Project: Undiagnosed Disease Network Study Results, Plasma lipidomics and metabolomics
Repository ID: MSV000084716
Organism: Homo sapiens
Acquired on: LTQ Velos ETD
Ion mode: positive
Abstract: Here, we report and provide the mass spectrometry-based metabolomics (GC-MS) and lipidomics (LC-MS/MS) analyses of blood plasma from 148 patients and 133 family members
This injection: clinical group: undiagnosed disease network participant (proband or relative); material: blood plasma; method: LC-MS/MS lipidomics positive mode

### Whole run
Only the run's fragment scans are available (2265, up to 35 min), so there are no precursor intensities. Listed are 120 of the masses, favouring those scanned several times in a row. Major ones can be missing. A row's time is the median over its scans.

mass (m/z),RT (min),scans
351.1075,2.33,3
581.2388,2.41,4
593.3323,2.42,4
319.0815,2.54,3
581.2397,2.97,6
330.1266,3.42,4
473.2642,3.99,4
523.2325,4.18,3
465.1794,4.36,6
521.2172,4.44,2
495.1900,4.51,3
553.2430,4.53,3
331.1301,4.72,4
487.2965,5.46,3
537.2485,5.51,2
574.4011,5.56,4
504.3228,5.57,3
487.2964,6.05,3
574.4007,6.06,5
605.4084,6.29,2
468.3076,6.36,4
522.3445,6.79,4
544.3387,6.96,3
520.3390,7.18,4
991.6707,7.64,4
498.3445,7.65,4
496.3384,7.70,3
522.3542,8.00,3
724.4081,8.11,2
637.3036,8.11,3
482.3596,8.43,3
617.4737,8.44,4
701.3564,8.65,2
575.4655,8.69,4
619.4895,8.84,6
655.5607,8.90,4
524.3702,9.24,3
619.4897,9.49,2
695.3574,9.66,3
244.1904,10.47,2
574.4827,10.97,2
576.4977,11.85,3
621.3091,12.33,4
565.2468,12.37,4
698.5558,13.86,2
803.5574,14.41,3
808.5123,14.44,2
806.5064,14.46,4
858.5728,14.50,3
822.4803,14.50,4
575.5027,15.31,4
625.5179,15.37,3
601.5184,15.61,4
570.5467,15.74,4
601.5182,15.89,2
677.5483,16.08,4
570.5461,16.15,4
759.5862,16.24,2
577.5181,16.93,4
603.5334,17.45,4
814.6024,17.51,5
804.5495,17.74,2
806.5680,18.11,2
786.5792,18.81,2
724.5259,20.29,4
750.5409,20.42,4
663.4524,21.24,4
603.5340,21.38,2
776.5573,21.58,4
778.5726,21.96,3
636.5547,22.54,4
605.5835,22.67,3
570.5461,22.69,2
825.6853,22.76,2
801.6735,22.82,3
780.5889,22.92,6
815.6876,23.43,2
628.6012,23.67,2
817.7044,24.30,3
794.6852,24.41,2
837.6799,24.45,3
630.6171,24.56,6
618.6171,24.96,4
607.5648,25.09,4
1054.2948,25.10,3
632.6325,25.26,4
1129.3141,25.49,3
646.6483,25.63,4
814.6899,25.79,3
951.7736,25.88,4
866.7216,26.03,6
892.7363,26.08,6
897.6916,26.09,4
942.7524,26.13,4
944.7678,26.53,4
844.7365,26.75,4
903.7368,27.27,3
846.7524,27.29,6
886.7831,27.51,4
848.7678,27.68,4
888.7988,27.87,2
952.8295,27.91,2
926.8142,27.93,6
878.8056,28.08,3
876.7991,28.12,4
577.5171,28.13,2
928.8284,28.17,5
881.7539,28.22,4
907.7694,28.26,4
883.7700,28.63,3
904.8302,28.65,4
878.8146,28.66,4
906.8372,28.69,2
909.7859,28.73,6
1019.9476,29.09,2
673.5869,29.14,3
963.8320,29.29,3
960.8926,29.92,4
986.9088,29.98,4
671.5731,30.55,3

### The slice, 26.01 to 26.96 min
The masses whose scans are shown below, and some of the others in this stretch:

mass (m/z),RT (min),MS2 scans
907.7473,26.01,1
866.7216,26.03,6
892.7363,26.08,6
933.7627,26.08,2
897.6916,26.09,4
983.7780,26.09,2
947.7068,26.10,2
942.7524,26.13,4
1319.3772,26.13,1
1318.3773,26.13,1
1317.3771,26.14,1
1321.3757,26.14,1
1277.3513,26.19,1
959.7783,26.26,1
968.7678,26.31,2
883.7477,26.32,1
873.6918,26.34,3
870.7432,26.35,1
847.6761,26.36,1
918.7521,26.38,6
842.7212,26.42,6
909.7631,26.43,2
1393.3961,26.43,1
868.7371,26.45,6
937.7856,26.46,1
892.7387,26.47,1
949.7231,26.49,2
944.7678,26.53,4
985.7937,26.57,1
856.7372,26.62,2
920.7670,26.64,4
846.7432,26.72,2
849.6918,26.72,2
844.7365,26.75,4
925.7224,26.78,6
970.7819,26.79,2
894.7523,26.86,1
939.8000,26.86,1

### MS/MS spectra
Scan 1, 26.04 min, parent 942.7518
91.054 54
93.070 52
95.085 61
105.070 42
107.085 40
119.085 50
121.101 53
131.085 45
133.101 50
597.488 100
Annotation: triacylglycerol; TG 58:11; C61H96O6; [M+NH4]+.
Peak assignments:
m/z 91.054 C7H7+
m/z 93.070 C7H9+
m/z 95.085 C7H11+
m/z 105.070 C8H9+
m/z 107.085 C8H11+
m/z 119.085 C9H11+
m/z 121.101 C9H13+
m/z 131.085 C10H11+
m/z 133.101 C10H13+
m/z 597.488 C39H65O4+

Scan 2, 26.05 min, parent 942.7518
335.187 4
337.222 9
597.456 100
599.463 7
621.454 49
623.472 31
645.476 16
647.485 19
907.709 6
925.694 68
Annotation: Tentative composition C61H100NO6+.

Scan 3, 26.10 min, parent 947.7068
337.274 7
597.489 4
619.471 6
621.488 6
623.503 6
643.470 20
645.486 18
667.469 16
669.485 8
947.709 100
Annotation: Comes out with scan 1, and together they fit one molecule, C61H96O6, as [M+NH4]+ there and [M+Na]+ here. The ion is then C61H96NaO6+.
Peak assignments:
m/z 337.274 C21H37O3+
m/z 597.489 C39H65O4+
m/z 621.488 C41H65O4+
m/z 947.709 precursor

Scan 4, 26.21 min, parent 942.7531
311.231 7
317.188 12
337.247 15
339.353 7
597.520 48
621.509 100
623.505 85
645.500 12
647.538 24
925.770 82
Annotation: C61H100NO6+; most likely C61H96O6 as [M+NH4]+. No structure assigned. Class: Glycerolipids.
Peak assignments:
m/z 317.188 C23H25O+
m/z 621.509 C38H69O6+
m/z 623.505 C41H67O4+
m/z 647.538 C44H71O3+

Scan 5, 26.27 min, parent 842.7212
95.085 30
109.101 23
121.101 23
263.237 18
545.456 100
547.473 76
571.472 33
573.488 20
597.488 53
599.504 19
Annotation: triacylglycerol; TG 50:5; C53H92O6; [M+NH4]+. Only the total of carbons and double bonds is known.
Peak assignments:
m/z 95.085 C7H11+
m/z 109.101 C8H13+
m/z 121.101 C9H13+
m/z 263.237 C18H31O+
m/z 545.456 C35H61O4+
m/z 547.473 C35H63O4+
m/z 571.472 C37H63O4+
m/z 573.488 C37H65O4+
m/z 597.488 C39H65O4+
m/z 599.504 C39H67O4+

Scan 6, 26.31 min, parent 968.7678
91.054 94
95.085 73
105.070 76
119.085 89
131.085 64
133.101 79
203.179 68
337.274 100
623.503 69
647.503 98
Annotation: triacylglycerol; TG 60:12; C63H98O6; [M+NH4]+.
Peak assignments:
m/z 91.054 C7H7+
m/z 95.085 C7H11+
m/z 105.070 C8H9+
m/z 119.085 C9H11+
m/z 131.085 C10H11+
m/z 133.101 C10H13+
m/z 203.179 C15H23+
m/z 337.274 C21H37O3+
m/z 623.503 C41H67O4+
m/z 647.503 C43H67O4+

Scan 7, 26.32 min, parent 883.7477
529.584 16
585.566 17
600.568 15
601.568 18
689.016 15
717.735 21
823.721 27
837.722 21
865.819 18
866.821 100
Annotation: Tentative composition C55H99N2O6+. Another ion of the same compound would help confirm this.

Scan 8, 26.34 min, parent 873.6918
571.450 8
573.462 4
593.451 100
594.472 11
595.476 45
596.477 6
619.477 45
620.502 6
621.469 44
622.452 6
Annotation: Tentative composition C55H94NaO6+. This scan alone may not settle the call.

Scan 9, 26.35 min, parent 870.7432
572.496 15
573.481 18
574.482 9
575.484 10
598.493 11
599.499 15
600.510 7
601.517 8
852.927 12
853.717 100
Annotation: The ion is C55H98NO6+. Class: Glycerolipids. The selected precursor is its M+2 isotope peak.

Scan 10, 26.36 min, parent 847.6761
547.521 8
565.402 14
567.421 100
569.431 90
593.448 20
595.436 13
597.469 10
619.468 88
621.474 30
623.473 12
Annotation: Elutes with scan 5, and the two masses fit one molecule, C53H92O6, as [M+NH4]+ there and [M+Na]+ here. That would make the ion C53H92NaO6+.

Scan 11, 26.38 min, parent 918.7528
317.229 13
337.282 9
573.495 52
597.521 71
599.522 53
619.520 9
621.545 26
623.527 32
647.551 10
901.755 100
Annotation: Tentative composition C59H100NO6+. Class: Glycerolipids.
Peak assignments:
m/z 597.521 C40H69O3+
m/z 599.522 C36H71O6+
m/z 621.545 C39H73O5+
m/z 623.527 C41H69NO3+•

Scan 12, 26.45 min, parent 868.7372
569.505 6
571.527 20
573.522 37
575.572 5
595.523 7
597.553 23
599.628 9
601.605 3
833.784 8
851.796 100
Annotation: Tentative composition C55H98NO6+. This scan alone may not settle the call. Some main peaks are unassigned, so the spectrum may be mixed.

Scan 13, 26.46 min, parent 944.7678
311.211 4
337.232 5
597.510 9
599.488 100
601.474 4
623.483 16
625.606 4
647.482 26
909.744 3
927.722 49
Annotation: Tentative composition C61H102NO6+.
Peak assignments:
m/z 599.488 C38H65NO4+•

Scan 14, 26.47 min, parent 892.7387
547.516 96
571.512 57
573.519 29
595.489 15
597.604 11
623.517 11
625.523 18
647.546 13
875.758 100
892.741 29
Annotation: Tentative composition C57H98NO6+. This scan alone may not settle the call.

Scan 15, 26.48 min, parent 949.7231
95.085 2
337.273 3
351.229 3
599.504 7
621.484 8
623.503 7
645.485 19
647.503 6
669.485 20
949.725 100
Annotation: Tentative composition C61H98NaO6+.
Peak assignments:
m/z 95.085 C7H11+
m/z 337.273 C21H37O3+
m/z 351.229 C22H32NaO2+
m/z 599.504 C39H67O4+
m/z 623.503 C41H67O4+
m/z 949.725 precursor

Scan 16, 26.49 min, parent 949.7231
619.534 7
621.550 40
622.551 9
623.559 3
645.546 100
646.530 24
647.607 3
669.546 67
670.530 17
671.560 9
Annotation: Tentative composition C61H98NaO6+.
Peak assignments:
m/z 645.546 C41H73O5+
m/z 669.546 C43H73O5+

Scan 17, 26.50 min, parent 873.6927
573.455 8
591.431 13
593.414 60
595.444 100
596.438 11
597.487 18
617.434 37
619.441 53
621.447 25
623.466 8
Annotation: Tentative composition C55H94NaO6+. This scan alone may not settle the call.

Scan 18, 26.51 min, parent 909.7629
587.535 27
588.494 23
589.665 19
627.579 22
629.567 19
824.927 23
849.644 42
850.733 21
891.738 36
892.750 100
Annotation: Tentative composition C57H101N2O6+. Another ion of the same compound would help confirm this.

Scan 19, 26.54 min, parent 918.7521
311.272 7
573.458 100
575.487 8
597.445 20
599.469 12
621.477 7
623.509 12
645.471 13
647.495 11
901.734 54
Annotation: The ion is C59H100NO6+.

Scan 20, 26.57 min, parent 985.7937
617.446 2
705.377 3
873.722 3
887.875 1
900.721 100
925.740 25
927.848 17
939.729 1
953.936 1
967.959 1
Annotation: Tentative composition C63H105N2O6+. Another ion of the same compound would help confirm this.
Peak assignments:
m/z 900.721 C62H94NO3+
m/z 925.740 C60H97N2O5+ (C3H8O lost)

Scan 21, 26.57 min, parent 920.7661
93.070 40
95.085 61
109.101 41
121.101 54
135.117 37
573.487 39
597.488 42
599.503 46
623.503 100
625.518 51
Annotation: triacylglycerol; TG 56:8; C59H98O6; [M+NH4]+. Only the total of carbons and double bonds is known.
Peak assignments:
m/z 93.070 C7H9+
m/z 95.085 C7H11+
m/z 109.101 C8H13+
m/z 121.101 C9H13+
m/z 135.117 C10H15+
m/z 573.487 C37H65O4+
m/z 597.488 C39H65O4+
m/z 599.503 C39H67O4+
m/z 623.503 C41H67O4+
m/z 625.518 C41H69O4+

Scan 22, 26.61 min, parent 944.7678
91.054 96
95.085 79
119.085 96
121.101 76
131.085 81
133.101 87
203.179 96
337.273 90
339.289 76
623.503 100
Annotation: [M+NH4]+ of TG 58:10, C61H98O6 (rule-based lipid annotation). Sum composition; the individual chains are not resolved.
Peak assignments:
m/z 91.054 C7H7+
m/z 95.085 C7H11+
m/z 119.085 C9H11+
m/z 121.101 C9H13+
m/z 131.085 C10H11+
m/z 133.101 C10H13+
m/z 203.179 C15H23+
m/z 337.273 C21H37O3+
m/z 339.289 C21H39O3+
m/z 623.503 C41H67O4+

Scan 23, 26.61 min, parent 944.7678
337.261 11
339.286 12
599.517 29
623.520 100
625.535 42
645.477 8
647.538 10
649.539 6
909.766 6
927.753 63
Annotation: C61H102NO6+; most likely C61H98O6 as [M+NH4]+. No structure assigned. Class: Glycerolipids. This scan alone may not settle the call.
Peak assignments:
m/z 337.261 C20H35NO3+•
m/z 599.517 C43H67O+
m/z 623.520 C45H67O+
m/z 625.535 C45H69O+
m/z 647.538 C44H71O3+
m/z 649.539 C40H73O6+

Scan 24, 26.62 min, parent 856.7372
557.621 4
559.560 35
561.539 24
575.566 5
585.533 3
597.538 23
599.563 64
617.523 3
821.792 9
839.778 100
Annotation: Tentative composition C54H98NO6+. Some main peaks are unassigned, so the spectrum may be mixed.

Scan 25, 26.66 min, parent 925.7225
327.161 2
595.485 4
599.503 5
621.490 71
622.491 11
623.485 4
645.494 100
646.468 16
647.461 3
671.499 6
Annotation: Tentative composition C59H98NaO6+. This scan alone may not settle the call.

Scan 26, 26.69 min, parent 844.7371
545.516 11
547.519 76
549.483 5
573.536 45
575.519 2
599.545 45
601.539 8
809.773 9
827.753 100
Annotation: Tentative composition C53H98NO6+. This scan alone may not settle the call.

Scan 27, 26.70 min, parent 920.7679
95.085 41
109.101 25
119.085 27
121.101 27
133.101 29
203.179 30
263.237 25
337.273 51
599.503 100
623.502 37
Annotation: Level 3: TG 56:8 | C59H98O6 | [M+NH4]+. Sum composition; the individual chains are not resolved.
Peak assignments:
m/z 95.085 C7H11+
m/z 109.101 C8H13+
m/z 119.085 C9H11+
m/z 121.101 C9H13+
m/z 133.101 C10H13+
m/z 203.179 C15H23+
m/z 263.237 C18H31O+
m/z 337.273 C21H37O3+
m/z 599.503 C39H67O4+
m/z 623.502 C41H67O4+

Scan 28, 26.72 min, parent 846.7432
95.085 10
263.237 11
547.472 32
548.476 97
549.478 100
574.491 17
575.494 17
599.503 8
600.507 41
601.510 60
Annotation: The ion is C53H98NO6+. The selected precursor is its M+2 isotope peak.

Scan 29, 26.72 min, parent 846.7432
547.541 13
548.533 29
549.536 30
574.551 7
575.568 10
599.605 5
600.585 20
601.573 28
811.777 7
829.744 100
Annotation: Tentative composition C53H98NO6+. The selected precursor is its M+2 isotope peak.

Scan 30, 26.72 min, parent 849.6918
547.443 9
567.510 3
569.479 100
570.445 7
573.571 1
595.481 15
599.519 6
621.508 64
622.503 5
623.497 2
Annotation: Tentative composition C53H94NaO6+.
Peak assignments:
m/z 569.479 C34H65O6+

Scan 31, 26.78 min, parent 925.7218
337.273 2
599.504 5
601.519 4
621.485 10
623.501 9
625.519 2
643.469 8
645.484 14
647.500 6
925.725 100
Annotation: Tentative composition C59H98NaO6+.
Peak assignments:
m/z 337.273 C21H37O3+
m/z 599.504 C39H67O4+
m/z 601.519 C39H69O4+
m/z 925.725 precursor

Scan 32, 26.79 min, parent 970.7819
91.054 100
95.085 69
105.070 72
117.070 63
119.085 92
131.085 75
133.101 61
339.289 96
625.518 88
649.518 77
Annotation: triacylglycerol; TG 60:11; C63H100O6; [M+NH4]+.
Peak assignments:
m/z 91.054 C7H7+
m/z 95.085 C7H11+
m/z 105.070 C8H9+
m/z 117.070 C9H9+
m/z 119.085 C9H11+
m/z 131.085 C10H11+
m/z 133.101 C10H13+
m/z 339.289 C21H39O3+
m/z 625.518 C41H69O4+
m/z 649.518 C43H69O4+

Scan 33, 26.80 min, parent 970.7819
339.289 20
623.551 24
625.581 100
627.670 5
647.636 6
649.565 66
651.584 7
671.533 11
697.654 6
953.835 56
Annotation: Tentative composition C63H104NO6+. This scan alone may not settle the call.
Peak assignments:
m/z 339.289 C21H39O3+
m/z 625.581 C42H75NO2+•
m/z 649.565 C40H75NO5+•
m/z 651.584 C48H75+

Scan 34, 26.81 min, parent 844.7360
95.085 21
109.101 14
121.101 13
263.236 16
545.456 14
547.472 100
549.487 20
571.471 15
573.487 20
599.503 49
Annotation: [M+NH4]+ of TG 50:4, C53H94O6 (rule-based lipid annotation). Sum composition; the individual chains are not resolved.
Peak assignments:
m/z 95.085 C7H11+
m/z 109.101 C8H13+
m/z 121.101 C9H13+
m/z 263.236 C18H31O+
m/z 545.456 C35H61O4+
m/z 547.472 C35H63O4+
m/z 549.487 C35H65O4+
m/z 571.471 C37H63O4+
m/z 573.487 C37H65O4+
m/z 599.503 C39H67O4+

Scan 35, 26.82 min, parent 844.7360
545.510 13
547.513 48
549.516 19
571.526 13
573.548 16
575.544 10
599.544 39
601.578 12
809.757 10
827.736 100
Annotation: Tentative composition C53H98NO6+.

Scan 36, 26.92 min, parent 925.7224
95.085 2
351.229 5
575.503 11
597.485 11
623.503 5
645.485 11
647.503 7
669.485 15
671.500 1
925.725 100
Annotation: C59H98NaO6+; most likely C59H98O6 as [M+Na]+. No structure assigned. Class: Glycerolipids.
Peak assignments:
m/z 95.085 C7H11+
m/z 351.229 C22H32NaO2+
m/z 669.485 C43H66NaO4+
m/z 925.725 precursor

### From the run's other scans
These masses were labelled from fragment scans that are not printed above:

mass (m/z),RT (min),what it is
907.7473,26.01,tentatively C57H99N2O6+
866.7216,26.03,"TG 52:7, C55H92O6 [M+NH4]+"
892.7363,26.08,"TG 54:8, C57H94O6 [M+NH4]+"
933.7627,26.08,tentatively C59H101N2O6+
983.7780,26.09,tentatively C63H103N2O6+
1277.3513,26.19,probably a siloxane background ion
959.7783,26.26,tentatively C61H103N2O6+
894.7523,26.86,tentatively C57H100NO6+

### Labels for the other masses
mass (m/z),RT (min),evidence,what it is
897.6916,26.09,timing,probably [M+Na]+ of the molecule that gives 892.7363 (TG 54:8)
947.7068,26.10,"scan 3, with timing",probably [M+Na]+ of the molecule that gives 942.7524 (TG 58:11)
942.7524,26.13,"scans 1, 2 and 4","TG 58:11, C61H96O6 [M+NH4]+"
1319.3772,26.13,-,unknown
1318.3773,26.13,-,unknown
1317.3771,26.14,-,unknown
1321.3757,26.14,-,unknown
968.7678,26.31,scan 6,"TG 60:12, C63H98O6 [M+NH4]+"
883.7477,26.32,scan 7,tentatively C55H99N2O6+
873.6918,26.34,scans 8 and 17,tentatively C55H94NaO6+
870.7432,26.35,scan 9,perhaps an isotope peak of C55H98NO6+
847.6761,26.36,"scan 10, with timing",probably [M+Na]+ of the molecule that gives 842.7212 (TG 50:5)
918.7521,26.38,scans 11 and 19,tentatively C59H100NO6+
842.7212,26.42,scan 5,"TG 50:5, C53H92O6 [M+NH4]+"
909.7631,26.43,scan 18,tentatively C57H101N2O6+
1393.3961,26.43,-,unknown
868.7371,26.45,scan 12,tentatively C55H98NO6+ (the spectrum may be mixed)
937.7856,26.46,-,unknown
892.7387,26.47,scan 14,tentatively C57H98NO6+
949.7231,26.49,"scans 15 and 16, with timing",probably [M+Na]+ of the molecule that gives 944.7678 (TG 58:10)
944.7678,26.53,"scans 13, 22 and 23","TG 58:10, C61H98O6 [M+NH4]+"
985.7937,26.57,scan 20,tentatively C63H105N2O6+
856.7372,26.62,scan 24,tentatively C54H98NO6+ (the spectrum may be mixed)
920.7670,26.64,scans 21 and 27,"TG 56:8, C59H98O6 [M+NH4]+"
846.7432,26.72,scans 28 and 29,perhaps an isotope peak of C53H98NO6+
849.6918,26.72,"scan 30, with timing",probably [M+Na]+ of the molecule that gives 844.7365 (TG 50:4)
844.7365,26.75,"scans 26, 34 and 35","TG 50:4, C53H94O6 [M+NH4]+"
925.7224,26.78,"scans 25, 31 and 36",probably C59H98O6 [M+Na]+
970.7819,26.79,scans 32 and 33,"TG 60:11, C63H100O6 [M+NH4]+"
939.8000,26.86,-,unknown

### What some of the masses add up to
- At 26.08 min, 2 masses probably come from one molecule, TG 54:8 (C57H94O6): 892.7363 [M+NH4]+ and 897.6916 [M+Na]+.
- At 26.13 min, 2 masses probably come from one molecule, TG 58:11 (C61H96O6): 942.7524 [M+NH4]+ and 947.7068 [M+Na]+.
- At 26.42 min, 2 masses probably come from one molecule, TG 50:5 (C53H92O6): 842.7212 [M+NH4]+ and 847.6761 [M+Na]+.
- At 26.53 min, 2 masses probably come from one molecule, TG 58:10 (C61H98O6): 944.7678 [M+NH4]+ and 949.7231 [M+Na]+.
- At 26.75 min, 2 masses probably come from one molecule, TG 50:4 (C53H94O6): 844.7365 [M+NH4]+ and 849.6918 [M+Na]+.